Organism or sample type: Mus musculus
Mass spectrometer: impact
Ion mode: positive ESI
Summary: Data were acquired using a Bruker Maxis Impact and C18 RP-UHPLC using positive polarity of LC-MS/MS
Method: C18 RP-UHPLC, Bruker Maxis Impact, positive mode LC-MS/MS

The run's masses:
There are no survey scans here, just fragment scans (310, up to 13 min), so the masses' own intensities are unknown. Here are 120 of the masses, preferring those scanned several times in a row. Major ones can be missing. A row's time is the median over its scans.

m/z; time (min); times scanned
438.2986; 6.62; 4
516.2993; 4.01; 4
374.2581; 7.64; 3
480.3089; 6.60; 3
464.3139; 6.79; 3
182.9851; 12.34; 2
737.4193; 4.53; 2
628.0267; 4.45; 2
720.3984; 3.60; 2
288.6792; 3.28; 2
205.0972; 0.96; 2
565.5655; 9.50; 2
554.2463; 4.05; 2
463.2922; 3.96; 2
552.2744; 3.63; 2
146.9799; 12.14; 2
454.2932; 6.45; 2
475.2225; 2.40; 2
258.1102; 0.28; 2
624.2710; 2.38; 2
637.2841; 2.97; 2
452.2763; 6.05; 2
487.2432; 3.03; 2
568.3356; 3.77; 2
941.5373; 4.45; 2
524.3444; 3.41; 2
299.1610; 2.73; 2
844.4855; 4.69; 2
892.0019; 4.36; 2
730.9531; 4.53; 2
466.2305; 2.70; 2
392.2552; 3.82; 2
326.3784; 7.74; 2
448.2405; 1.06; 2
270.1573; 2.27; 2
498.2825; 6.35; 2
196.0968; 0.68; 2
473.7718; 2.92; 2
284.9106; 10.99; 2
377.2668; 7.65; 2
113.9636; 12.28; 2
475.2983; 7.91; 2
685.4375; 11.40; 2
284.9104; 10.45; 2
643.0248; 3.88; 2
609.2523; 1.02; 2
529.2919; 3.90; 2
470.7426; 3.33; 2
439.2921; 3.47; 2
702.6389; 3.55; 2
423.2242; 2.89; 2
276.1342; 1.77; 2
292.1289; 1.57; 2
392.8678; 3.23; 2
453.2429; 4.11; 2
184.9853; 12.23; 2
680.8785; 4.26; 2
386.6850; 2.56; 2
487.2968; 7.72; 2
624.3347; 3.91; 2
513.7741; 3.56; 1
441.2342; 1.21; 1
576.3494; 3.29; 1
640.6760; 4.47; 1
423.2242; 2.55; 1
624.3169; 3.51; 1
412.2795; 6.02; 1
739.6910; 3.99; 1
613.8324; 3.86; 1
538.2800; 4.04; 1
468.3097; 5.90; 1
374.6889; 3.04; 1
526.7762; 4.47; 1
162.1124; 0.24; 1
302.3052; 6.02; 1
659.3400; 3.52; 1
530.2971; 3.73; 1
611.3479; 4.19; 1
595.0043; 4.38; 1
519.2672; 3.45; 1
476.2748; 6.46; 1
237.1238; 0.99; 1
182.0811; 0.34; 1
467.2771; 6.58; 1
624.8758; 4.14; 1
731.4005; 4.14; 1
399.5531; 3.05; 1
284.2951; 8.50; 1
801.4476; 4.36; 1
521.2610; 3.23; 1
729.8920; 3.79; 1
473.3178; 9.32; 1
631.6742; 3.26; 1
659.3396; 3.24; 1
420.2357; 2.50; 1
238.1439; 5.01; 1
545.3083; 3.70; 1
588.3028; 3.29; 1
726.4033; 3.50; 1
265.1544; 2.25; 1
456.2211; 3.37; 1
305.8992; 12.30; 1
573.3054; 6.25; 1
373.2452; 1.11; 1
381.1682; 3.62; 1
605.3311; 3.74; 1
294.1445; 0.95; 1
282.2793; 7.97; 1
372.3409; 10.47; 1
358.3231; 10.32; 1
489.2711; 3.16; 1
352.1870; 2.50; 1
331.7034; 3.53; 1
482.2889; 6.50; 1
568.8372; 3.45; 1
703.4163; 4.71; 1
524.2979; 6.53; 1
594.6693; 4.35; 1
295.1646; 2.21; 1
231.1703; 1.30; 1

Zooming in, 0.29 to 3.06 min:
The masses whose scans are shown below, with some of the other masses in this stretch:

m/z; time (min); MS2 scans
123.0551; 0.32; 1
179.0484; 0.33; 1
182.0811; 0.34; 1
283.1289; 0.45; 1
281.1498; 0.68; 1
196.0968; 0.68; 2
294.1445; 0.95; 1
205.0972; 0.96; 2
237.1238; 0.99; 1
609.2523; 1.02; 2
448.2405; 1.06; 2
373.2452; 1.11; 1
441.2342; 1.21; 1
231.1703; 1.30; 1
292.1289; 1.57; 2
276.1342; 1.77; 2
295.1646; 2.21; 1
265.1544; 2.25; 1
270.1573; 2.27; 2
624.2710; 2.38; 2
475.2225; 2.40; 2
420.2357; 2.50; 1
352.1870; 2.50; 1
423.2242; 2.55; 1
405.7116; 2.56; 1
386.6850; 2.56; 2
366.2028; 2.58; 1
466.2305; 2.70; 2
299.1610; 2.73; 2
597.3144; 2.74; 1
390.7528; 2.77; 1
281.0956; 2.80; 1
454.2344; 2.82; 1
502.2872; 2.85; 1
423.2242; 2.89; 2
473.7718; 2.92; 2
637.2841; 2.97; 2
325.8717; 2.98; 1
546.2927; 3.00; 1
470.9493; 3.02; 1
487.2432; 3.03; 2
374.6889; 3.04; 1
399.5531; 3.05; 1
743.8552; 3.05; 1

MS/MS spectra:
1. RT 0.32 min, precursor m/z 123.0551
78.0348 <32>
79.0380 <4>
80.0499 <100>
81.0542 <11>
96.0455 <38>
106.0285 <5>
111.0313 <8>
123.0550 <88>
[M+H]+ of C6H6N2O, probably Nicotinamide, NC(=O)c1cccnc1. This scan alone may not settle the call.
Peak formulas, by exact mass: 80.0499: C5H6N+ loss of HNCO; 106.0285: C6H4NO+ loss of NH3; 123.0550: C6H7N2O+ precursor
Structure candidates for C6H6N2O [M+H]+, most likely first: 70% Nicotinamide, NC(=O)c1cccnc1; 30% none of these

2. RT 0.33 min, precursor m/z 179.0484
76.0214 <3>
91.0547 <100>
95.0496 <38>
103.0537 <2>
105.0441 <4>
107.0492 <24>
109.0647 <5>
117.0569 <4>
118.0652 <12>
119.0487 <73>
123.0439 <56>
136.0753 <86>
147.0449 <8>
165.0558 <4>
Tentative composition C5H11N2O3S+. The call may need more than this one scan. Much of the strong signal is not assigned to this ion.

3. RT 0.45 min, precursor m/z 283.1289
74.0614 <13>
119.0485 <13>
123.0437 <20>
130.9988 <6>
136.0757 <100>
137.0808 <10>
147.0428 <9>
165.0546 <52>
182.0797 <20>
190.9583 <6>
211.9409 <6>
Tentatively Thr-Tyr, CC(O)C(N)C(=O)NC(Cc1ccc(O)cc1)C(=O)O or a related isomer (C13H18N2O5, [M+H]+). Class: Carboxylic acids and derivatives.
Peak formulas, by exact mass: 119.0485: C8H7O+ loss of C5H12N2O4; 123.0437: C7H7O2+ loss of C6H12N2O3; 136.0757: C8H10NO+ loss of C5H9NO4; 165.0546: C9H9O3+ loss of C4H10N2O2

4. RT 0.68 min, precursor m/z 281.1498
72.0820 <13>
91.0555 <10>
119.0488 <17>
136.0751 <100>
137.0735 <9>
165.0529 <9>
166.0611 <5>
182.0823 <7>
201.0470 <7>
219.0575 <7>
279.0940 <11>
Ion C14H21N2O4+, likely [M+H]+ of C14H20N2O4; structure open. Class: Carboxylic acids and derivatives. This scan alone may not settle the call.
Peak formulas, by exact mass: 119.0488: C8H7O+ loss of C6H14N2O3; 136.0751: C8H10NO+ loss of C6H11NO3

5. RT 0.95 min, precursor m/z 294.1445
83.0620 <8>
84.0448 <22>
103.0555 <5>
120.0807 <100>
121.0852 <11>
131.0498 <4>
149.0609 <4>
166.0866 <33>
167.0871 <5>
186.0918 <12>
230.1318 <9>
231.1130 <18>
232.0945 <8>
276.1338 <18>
[M+H]+ of C14H19N3O4; probably Gln-Phe, NC(=O)CCC(N)C(=O)NC(Cc1ccccc1)C(=O)O or a near isomer.
Peak formulas, by exact mass: 84.0448: C4H6NO+; 120.0807: C8H10N+ loss of C6H10N2O4; 131.0498: C9H7O+ loss of C5H13N3O3; 166.0866: C9H12NO2+ loss of C5H8N2O2; 186.0918: C12H12NO+ loss of C2H8N2O3; 231.1130: C13H15N2O2+ loss of CH5NO2; 276.1338: C14H18N3O3+ loss of H2O

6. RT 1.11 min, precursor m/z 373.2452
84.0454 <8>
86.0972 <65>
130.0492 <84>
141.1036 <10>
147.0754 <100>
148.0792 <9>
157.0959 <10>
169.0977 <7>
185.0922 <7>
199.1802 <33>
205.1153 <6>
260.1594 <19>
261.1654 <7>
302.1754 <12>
Ion C17H33N4O5+, likely [M+H]+ of C17H32N4O5; structure open. This scan alone may not settle the call.
Peak formulas, by exact mass: 86.0972: C5H12N+; 130.0492: C5H8NO3+; 147.0754: C5H11N2O3+; 169.0977: C8H13N2O2+; 185.0922: C8H13N2O3+ loss of C9H20N2O2; 199.1802: C11H23N2O+ loss of C6H10N2O4; 260.1594: C11H22N3O4+ loss of C6H11NO

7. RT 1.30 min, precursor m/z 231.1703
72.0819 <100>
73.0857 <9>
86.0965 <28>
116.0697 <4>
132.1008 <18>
Ion C11H23N2O3+, likely [M+H]+ of C11H22N2O3; structure open.

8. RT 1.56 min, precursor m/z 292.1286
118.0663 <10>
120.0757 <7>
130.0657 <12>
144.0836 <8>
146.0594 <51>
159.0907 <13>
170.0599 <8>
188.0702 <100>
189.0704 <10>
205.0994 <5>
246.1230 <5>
Tentatively NC(CO)C(=O)NC(Cc1c[nH]c2ccccc12)C(=O)O or a related isomer (C14H17N3O4, [M+H]+).
Peak formulas, by exact mass: 120.0757: C3H10N3O2+ loss of C11H8O2; 130.0657: C9H8N+ loss of C5H10N2O4; 146.0594: C9H8NO+ loss of C5H10N2O3; 159.0907: C10H11N2+ loss of C4H7NO4; 170.0599: C11H8NO+ loss of C3H10N2O3; 188.0702: C11H10NO2+ loss of C3H8N2O2; 246.1230: C13H16N3O2+ loss of CH2O2

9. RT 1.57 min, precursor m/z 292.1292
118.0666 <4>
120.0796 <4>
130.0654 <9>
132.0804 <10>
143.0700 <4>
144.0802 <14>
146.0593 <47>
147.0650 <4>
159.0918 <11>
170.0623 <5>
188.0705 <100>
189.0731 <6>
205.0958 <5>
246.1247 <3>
Tentatively NC(CO)C(=O)NC(Cc1c[nH]c2ccccc12)C(=O)O or a related isomer (C14H17N3O4, [M+H]+).
Peak formulas, by exact mass: 130.0654: C9H8N+ loss of C5H10N2O4; 132.0804: C9H10N+ loss of C5H8N2O4; 143.0700: C7H11O3+ loss of C7H7N3O; 144.0802: C10H10N+ loss of C4H8N2O4; 146.0593: C9H8NO+ loss of C5H10N2O3; 159.0918: C10H11N2+ loss of C4H7NO4; 188.0705: C11H10NO2+ loss of C3H8N2O2

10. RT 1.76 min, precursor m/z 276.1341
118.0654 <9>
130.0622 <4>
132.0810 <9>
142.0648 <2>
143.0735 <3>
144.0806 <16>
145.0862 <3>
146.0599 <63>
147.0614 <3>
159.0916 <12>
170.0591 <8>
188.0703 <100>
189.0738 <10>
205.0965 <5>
[M+H]+ of C14H17N3O3; probably Alanyl-tryptophan, CC(N)C(=O)NC(Cc1c[nH]c2ccccc12)C(=O)O or a near isomer.
Peak formulas, by exact mass: 118.0654: C8H8N+ loss of C6H10N2O3; 132.0810: C9H10N+ loss of C5H8N2O3; 144.0806: C10H10N+ loss of C4H8N2O3; 146.0599: C9H8NO+ loss of C5H10N2O2; 159.0916: C10H11N2+ loss of C4H7NO3; 170.0591: C11H8NO+ loss of C3H10N2O2; 188.0703: C11H10NO2+ loss of C3H8N2O; 205.0965: C11H13N2O2+ loss of C3H5NO

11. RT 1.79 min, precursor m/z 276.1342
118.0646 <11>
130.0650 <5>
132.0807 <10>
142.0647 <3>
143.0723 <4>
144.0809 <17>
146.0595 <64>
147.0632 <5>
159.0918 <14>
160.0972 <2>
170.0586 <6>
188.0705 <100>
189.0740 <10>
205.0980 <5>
[M+H]+ of C14H17N3O3; probably Alanyl-tryptophan, CC(N)C(=O)NC(Cc1c[nH]c2ccccc12)C(=O)O or a near isomer. Class: Carboxylic acids and derivatives.
Peak formulas, by exact mass: 118.0646: C8H8N+ loss of C6H10N2O3; 130.0650: C9H8N+ loss of C5H10N2O3; 132.0807: C9H10N+ loss of C5H8N2O3; 144.0809: C10H10N+ loss of C4H8N2O3; 146.0595: C9H8NO+ loss of C5H10N2O2; 159.0918: C10H11N2+ loss of C4H7NO3; 188.0705: C11H10NO2+ loss of C3H8N2O; 205.0980: C11H13N2O2+ loss of C3H5NO

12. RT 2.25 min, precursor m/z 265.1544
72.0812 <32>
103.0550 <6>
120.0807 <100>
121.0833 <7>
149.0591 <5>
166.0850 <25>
Ion C14H21N2O3+, likely [M+H]+ of C14H20N2O3; structure open.
Peak formulas, by exact mass: 72.0812: C4H10N+ loss of C10H11NO3; 103.0550: C8H7+ loss of C6H14N2O3; 120.0807: C8H10N+ loss of C6H11NO3; 149.0591: C9H9O2+ loss of C5H12N2O
Structure candidates for C14H20N2O3 [M+H]+, most likely first: 10% Valylphenylalanine, CC(C)C(N)C(=O)NC(Cc1ccccc1)C(=O)O; 90% none of these

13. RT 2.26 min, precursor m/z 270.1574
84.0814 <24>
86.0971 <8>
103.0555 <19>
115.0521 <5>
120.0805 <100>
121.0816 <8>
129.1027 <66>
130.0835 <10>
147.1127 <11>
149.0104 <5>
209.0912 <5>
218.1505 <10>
Fragments with one fitting formula: 147.1127 C6H15N2O2+, 129.1027 C6H13N2O+, 120.0805 C8H10N+, 86.0971 C5H12N+, 84.0814 C5H10N+. Often a marker: 120.0805 (phenylalanine immonium), 84.0814 (lysine or pipecolate immonium); isomers are possible. Formula candidates: C11H20N5O3+ 0.09.

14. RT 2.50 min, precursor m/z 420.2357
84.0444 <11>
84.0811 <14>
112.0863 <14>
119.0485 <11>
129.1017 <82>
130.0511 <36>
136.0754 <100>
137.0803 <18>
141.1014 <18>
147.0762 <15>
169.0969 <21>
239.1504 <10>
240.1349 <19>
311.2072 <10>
Fragments with one fitting formula: 169.0969 C8H13N2O2+, 147.0762 C5H11N2O3+, 136.0754 C8H10NO+, 112.0863 C5H10N3+, 84.0811 C5H10N+, 84.0444 C4H6NO+. Often a marker: 136.0754 (tyrosine immonium); isomers are possible.

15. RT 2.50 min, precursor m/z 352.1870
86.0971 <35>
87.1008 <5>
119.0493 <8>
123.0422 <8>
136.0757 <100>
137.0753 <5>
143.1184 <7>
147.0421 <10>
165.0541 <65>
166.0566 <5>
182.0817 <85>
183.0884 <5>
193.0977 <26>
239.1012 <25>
Tentatively Leu-Gly-Tyr, CC(C)CC(N)C(=O)NCC(=O)NC(Cc1ccc(O)cc1)C(=O)O or a related isomer (C17H25N3O5, [M+H]+).
Peak formulas, by exact mass: 86.0971: C5H12N+; 119.0493: C8H7O+; 136.0757: C8H10NO+; 143.1184: C7H15N2O+; 165.0541: C9H9O3+ loss of C8H17N3O2; 182.0817: C9H12NO3+ loss of C8H14N2O2; 193.0977: C10H13N2O2+ loss of C7H13NO3

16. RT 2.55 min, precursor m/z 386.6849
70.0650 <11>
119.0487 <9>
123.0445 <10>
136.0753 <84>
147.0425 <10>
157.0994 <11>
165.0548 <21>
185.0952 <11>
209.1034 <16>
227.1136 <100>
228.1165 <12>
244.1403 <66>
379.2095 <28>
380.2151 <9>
Fragments with one fitting formula: 123.0445 C7H7O2+, 70.0650 C4H8N+.

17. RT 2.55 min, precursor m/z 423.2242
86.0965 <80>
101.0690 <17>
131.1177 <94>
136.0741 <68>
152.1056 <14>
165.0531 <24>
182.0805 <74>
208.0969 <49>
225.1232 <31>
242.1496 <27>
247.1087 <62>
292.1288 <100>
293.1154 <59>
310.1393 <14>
Tentatively Leu-Gln-Tyr, CC(C)CC(N)C(=O)NC(CCC(N)=O)C(=O)NC(Cc1ccc(O)cc1)C(=O)O or a related isomer (C20H30N4O6, [M+H]+). Class: Polypeptides.
Peak formulas, by exact mass: 86.0965: C5H12N+; 131.1177: C6H15N2O+; 136.0741: C6H8N4+•; 152.1056: C7H12N4+•; 165.0531: C7H7N3O2+•; 182.0805: C9H12NO3+; 208.0969: C11H14NO3+; 225.1232: C11H17N2O3+ loss of C9H14N2O3; 242.1496: C11H20N3O3+ loss of C9H11NO3; 292.1288: C14H18N3O4+ loss of C6H13NO2; 293.1154: C17H15N3O2+•; 310.1393: C14H20N3O5+ loss of C6H11NO
Structure candidates for C20H30N4O6 [M+H]+, most likely first: 41% Leu-Gln-Tyr, CC(C)CC(N)C(=O)NC(CCC(N)=O)C(=O)NC(Cc1ccc(O)cc1)C(=O)O; 16% Ile-Gln-Tyr, CCC(C)C(N)C(=O)NC(CCC(N)=O)C(=O)NC(Cc1ccc(O)cc1)C(=O)O; 43% none of these

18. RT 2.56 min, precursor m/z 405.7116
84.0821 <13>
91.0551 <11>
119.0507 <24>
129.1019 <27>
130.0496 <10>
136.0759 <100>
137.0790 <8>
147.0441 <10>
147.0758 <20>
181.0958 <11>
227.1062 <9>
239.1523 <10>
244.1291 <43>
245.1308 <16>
Fragments with one fitting formula: 147.0758 C5H11N2O3+, 136.0759 C8H10NO+, 130.0496 C5H8NO3+. Often a marker: 136.0759 (tyrosine immonium); isomers are possible.

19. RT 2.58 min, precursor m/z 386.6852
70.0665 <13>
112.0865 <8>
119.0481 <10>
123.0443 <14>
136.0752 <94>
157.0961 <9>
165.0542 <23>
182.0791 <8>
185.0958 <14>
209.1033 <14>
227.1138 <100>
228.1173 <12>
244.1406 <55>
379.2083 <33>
Fragments with one fitting formula: 123.0443 C7H7O2+, 112.0865 C5H10N3+.

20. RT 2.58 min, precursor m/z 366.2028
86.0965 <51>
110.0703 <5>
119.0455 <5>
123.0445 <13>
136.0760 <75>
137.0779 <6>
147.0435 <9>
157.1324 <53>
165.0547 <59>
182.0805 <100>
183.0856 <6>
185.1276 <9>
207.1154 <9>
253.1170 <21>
Ion C18H28N3O5+, likely [M+H]+ of C18H27N3O5; structure open.
Peak formulas, by exact mass: 86.0965: C5H12N+; 110.0703: C5H8N3+; 119.0455: C3H7N2O3+; 123.0445: C7H7O2+; 136.0760: C8H10NO+; 147.0435: C9H7O2+; 165.0547: C9H9O3+; 182.0805: C9H12NO3+ loss of C9H16N2O2; 185.1276: C9H17N2O2+ loss of C9H11NO3; 253.1170: C12H17N2O4+ loss of C6H11NO
Structure candidates for C18H27N3O5 [M+H]+, most likely first: 7% Ile-Ala-Tyr, CCC(C)C(N)C(=O)NC(C)C(=O)NC(Cc1ccc(O)cc1)C(=O)O; 6% Leu-Ala-Tyr, CC(C)CC(N)C(=O)NC(C)C(=O)NC(Cc1ccc(O)cc1)C(=O)O; 87% none of these

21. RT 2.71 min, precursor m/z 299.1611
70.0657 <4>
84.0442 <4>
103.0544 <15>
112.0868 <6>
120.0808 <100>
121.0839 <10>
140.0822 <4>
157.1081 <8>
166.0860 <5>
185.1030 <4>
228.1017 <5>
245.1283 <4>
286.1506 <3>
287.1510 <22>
Fragments with one fitting formula: 157.1081 C6H13N4O+, 120.0808 C8H10N+, 112.0868 C5H10N3+, 103.0544 C8H7+. Often a marker: 120.0808 (phenylalanine immonium); isomers are possible. Formula candidates: C14H23N2O5+ 0.08.

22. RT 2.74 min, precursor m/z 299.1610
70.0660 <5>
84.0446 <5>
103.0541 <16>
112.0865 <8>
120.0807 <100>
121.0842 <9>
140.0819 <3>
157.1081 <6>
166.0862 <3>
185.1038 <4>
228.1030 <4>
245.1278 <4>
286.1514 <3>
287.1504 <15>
Fragments with one fitting formula: 120.0807 C8H10N+, 112.0865 C5H10N3+, 103.0541 C8H7+. Often a marker: 120.0807 (phenylalanine immonium); isomers are possible.

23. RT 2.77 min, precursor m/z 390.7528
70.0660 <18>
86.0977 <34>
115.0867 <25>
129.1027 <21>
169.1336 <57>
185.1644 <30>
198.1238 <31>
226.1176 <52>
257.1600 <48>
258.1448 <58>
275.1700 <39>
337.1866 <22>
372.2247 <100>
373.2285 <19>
Fragments with one fitting formula: 169.1336 C9H17N2O+, 129.1027 C6H13N2O+, 115.0867 C5H11N2O+.

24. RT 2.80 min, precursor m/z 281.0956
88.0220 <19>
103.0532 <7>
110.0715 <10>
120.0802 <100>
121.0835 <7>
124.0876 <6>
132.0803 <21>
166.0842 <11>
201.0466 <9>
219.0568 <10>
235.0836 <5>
[M+H]+ of C13H16N2O3S; probably 3-phenyl-2-(1,3-thiazolidine-4-carbonylamino)propanoic acid, O=C(O)C(Cc1ccccc1)NC(=O)C1CSCN1 or a near isomer. Class: Carboxylic acids and derivatives.
Peak formulas, by exact mass: 88.0220: C3H6NS+ loss of C10H11NO3; 103.0532: C8H7+ loss of C5H10N2O3S; 120.0802: C8H10N+ loss of C5H7NO3S; 132.0803: C9H10N+ loss of C4H7NO3S

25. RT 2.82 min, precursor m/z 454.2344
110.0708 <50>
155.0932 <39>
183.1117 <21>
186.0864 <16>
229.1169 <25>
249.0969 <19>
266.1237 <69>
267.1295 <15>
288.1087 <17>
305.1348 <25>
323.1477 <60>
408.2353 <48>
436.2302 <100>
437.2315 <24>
Fragments with one fitting formula: 110.0708 C5H8N3+. Often a marker: 110.0708 (histidine immonium); isomers are possible.

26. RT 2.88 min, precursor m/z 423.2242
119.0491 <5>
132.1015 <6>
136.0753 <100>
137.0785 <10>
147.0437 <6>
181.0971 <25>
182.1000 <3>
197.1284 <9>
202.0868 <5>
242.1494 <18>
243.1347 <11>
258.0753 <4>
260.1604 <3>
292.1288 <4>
Tentatively Tyr-Gln-Leu, CC(C)CC(NC(=O)C(CCC(N)=O)NC(=O)C(N)Cc1ccc(O)cc1)C(=O)O or a related isomer (C20H30N4O6, [M+H]+).
Peak formulas, by exact mass: 119.0491: C8H7O+; 132.1015: C6H14NO2+; 136.0753: C8H10NO+; 147.0437: C9H7O2+; 181.0971: C9H13N2O2+; 197.1284: C10H17N2O2+; 202.0868: C12H12NO2+; 242.1494: C11H20N3O3+ loss of C9H11NO3; 243.1347: C11H19N2O4+ loss of C9H12N2O2; 292.1288: C14H18N3O4+ loss of C6H13NO2
Structure candidates for C20H30N4O6 [M+H]+, most likely first: 34% Tyr-Gln-Leu, CC(C)CC(NC(=O)C(CCC(N)=O)NC(=O)C(N)Cc1ccc(O)cc1)C(=O)O; 11% Tyr-Gln-Ile, CCC(C)C(NC(=O)C(CCC(N)=O)NC(=O)C(N)Cc1ccc(O)cc1)C(=O)O; 55% none of these

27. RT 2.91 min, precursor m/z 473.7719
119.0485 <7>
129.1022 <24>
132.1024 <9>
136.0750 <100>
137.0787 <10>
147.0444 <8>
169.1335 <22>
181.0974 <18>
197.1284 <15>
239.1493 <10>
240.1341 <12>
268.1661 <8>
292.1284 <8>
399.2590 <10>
Fragments with one fitting formula: 169.1335 C9H17N2O+, 132.1024 C6H14NO2+, 129.1022 C6H13N2O+.

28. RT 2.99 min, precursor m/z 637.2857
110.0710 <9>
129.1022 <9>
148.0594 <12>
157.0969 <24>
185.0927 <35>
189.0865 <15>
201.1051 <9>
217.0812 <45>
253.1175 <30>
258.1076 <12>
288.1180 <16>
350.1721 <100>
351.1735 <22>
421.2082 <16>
Ion C28H41N6O11+, likely [M+H]+ of C28H40N6O11; structure open.
Peak formulas, by exact mass: 110.0710: C5H8N3+; 129.1022: C6H13N2O+; 157.0969: C7H13N2O2+; 185.0927: C8H13N2O3+; 189.0865: C7H13N2O4+; 217.0812: C8H13N2O5+; 253.1175: C12H17N2O4+; 258.1076: C10H16N3O5+; 288.1180: C11H18N3O6+
Structure candidates for C28H40N6O11 [M+H]+, most likely first: 10% CC(NC(=O)C(CC(=O)O)NC(=O)C(N)C(C)O)C(=O)N1CCCC1C(=O)NC(CO)C(=O)NC(Cc1ccccc1)C(=O)O (in silico); 90% none of these

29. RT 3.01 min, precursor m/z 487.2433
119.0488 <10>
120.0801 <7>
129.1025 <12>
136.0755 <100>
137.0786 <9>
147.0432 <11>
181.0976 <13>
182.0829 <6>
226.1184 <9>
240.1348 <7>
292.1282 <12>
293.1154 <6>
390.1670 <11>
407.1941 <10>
Fragments with one fitting formula: 136.0755 C8H10NO+, 129.1025 C6H13N2O+, 120.0801 C8H10N+. Often a marker: 136.0755 (tyrosine immonium); isomers are possible.

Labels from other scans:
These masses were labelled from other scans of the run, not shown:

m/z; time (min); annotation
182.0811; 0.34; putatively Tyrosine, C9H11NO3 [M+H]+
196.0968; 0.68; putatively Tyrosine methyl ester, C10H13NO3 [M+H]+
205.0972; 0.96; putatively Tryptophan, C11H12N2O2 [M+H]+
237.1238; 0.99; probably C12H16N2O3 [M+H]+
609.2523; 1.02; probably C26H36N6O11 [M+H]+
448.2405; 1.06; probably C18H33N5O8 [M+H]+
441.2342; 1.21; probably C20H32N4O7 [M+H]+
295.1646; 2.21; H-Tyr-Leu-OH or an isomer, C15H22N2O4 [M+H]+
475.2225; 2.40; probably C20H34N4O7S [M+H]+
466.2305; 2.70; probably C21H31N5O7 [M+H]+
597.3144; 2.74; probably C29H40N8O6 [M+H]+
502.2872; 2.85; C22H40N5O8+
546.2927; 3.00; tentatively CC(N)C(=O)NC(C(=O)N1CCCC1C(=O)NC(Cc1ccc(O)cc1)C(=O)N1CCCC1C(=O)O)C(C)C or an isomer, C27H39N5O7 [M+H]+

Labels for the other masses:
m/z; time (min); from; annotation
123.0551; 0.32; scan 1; likely Nicotinamide, C6H6N2O [M+H]+
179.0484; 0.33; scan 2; tentatively C5H11N2O3S+ (the spectrum may be mixed)
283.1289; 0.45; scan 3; tentatively Thr-Tyr or an isomer, C13H18N2O5 [M+H]+
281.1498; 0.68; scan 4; probably C14H20N2O4 [M+H]+
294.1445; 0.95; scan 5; likely Gln-Phe or an isomer, C14H19N3O4 [M+H]+
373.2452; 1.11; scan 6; probably C17H32N4O5 [M+H]+
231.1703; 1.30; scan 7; probably C11H22N2O3 [M+H]+
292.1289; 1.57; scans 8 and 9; tentatively NC(CO)C(=O)NC(Cc1c[nH]c2ccccc12)C(=O)O or an isomer, C14H17N3O4 [M+H]+
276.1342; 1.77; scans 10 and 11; likely Alanyl-tryptophan or an isomer, C14H17N3O3 [M+H]+
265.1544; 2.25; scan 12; probably C14H20N2O3 [M+H]+
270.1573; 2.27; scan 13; unknown
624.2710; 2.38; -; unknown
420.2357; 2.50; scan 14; unknown
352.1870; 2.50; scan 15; tentatively Leu-Gly-Tyr or an isomer, C17H25N3O5 [M+H]+
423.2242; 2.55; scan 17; tentatively Leu-Gln-Tyr or an isomer, C20H30N4O6 [M+H]+
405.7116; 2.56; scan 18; unknown
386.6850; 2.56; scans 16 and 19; unknown
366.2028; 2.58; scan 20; probably C18H27N3O5 [M+H]+
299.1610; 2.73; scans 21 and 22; unknown
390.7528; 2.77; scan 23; unknown
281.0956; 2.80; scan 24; likely 3-phenyl-2-(1,3-thiazolidine-4-carbonylamino)propanoic acid or an isomer, C13H16N2O3S [M+H]+
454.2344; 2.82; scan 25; unknown
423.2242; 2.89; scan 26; tentatively Tyr-Gln-Leu or an isomer, C20H30N4O6 [M+H]+
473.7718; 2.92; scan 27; unknown
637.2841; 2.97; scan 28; probably C28H40N6O11 [M+H]+
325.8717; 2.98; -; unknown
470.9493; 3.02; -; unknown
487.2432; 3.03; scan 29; unknown
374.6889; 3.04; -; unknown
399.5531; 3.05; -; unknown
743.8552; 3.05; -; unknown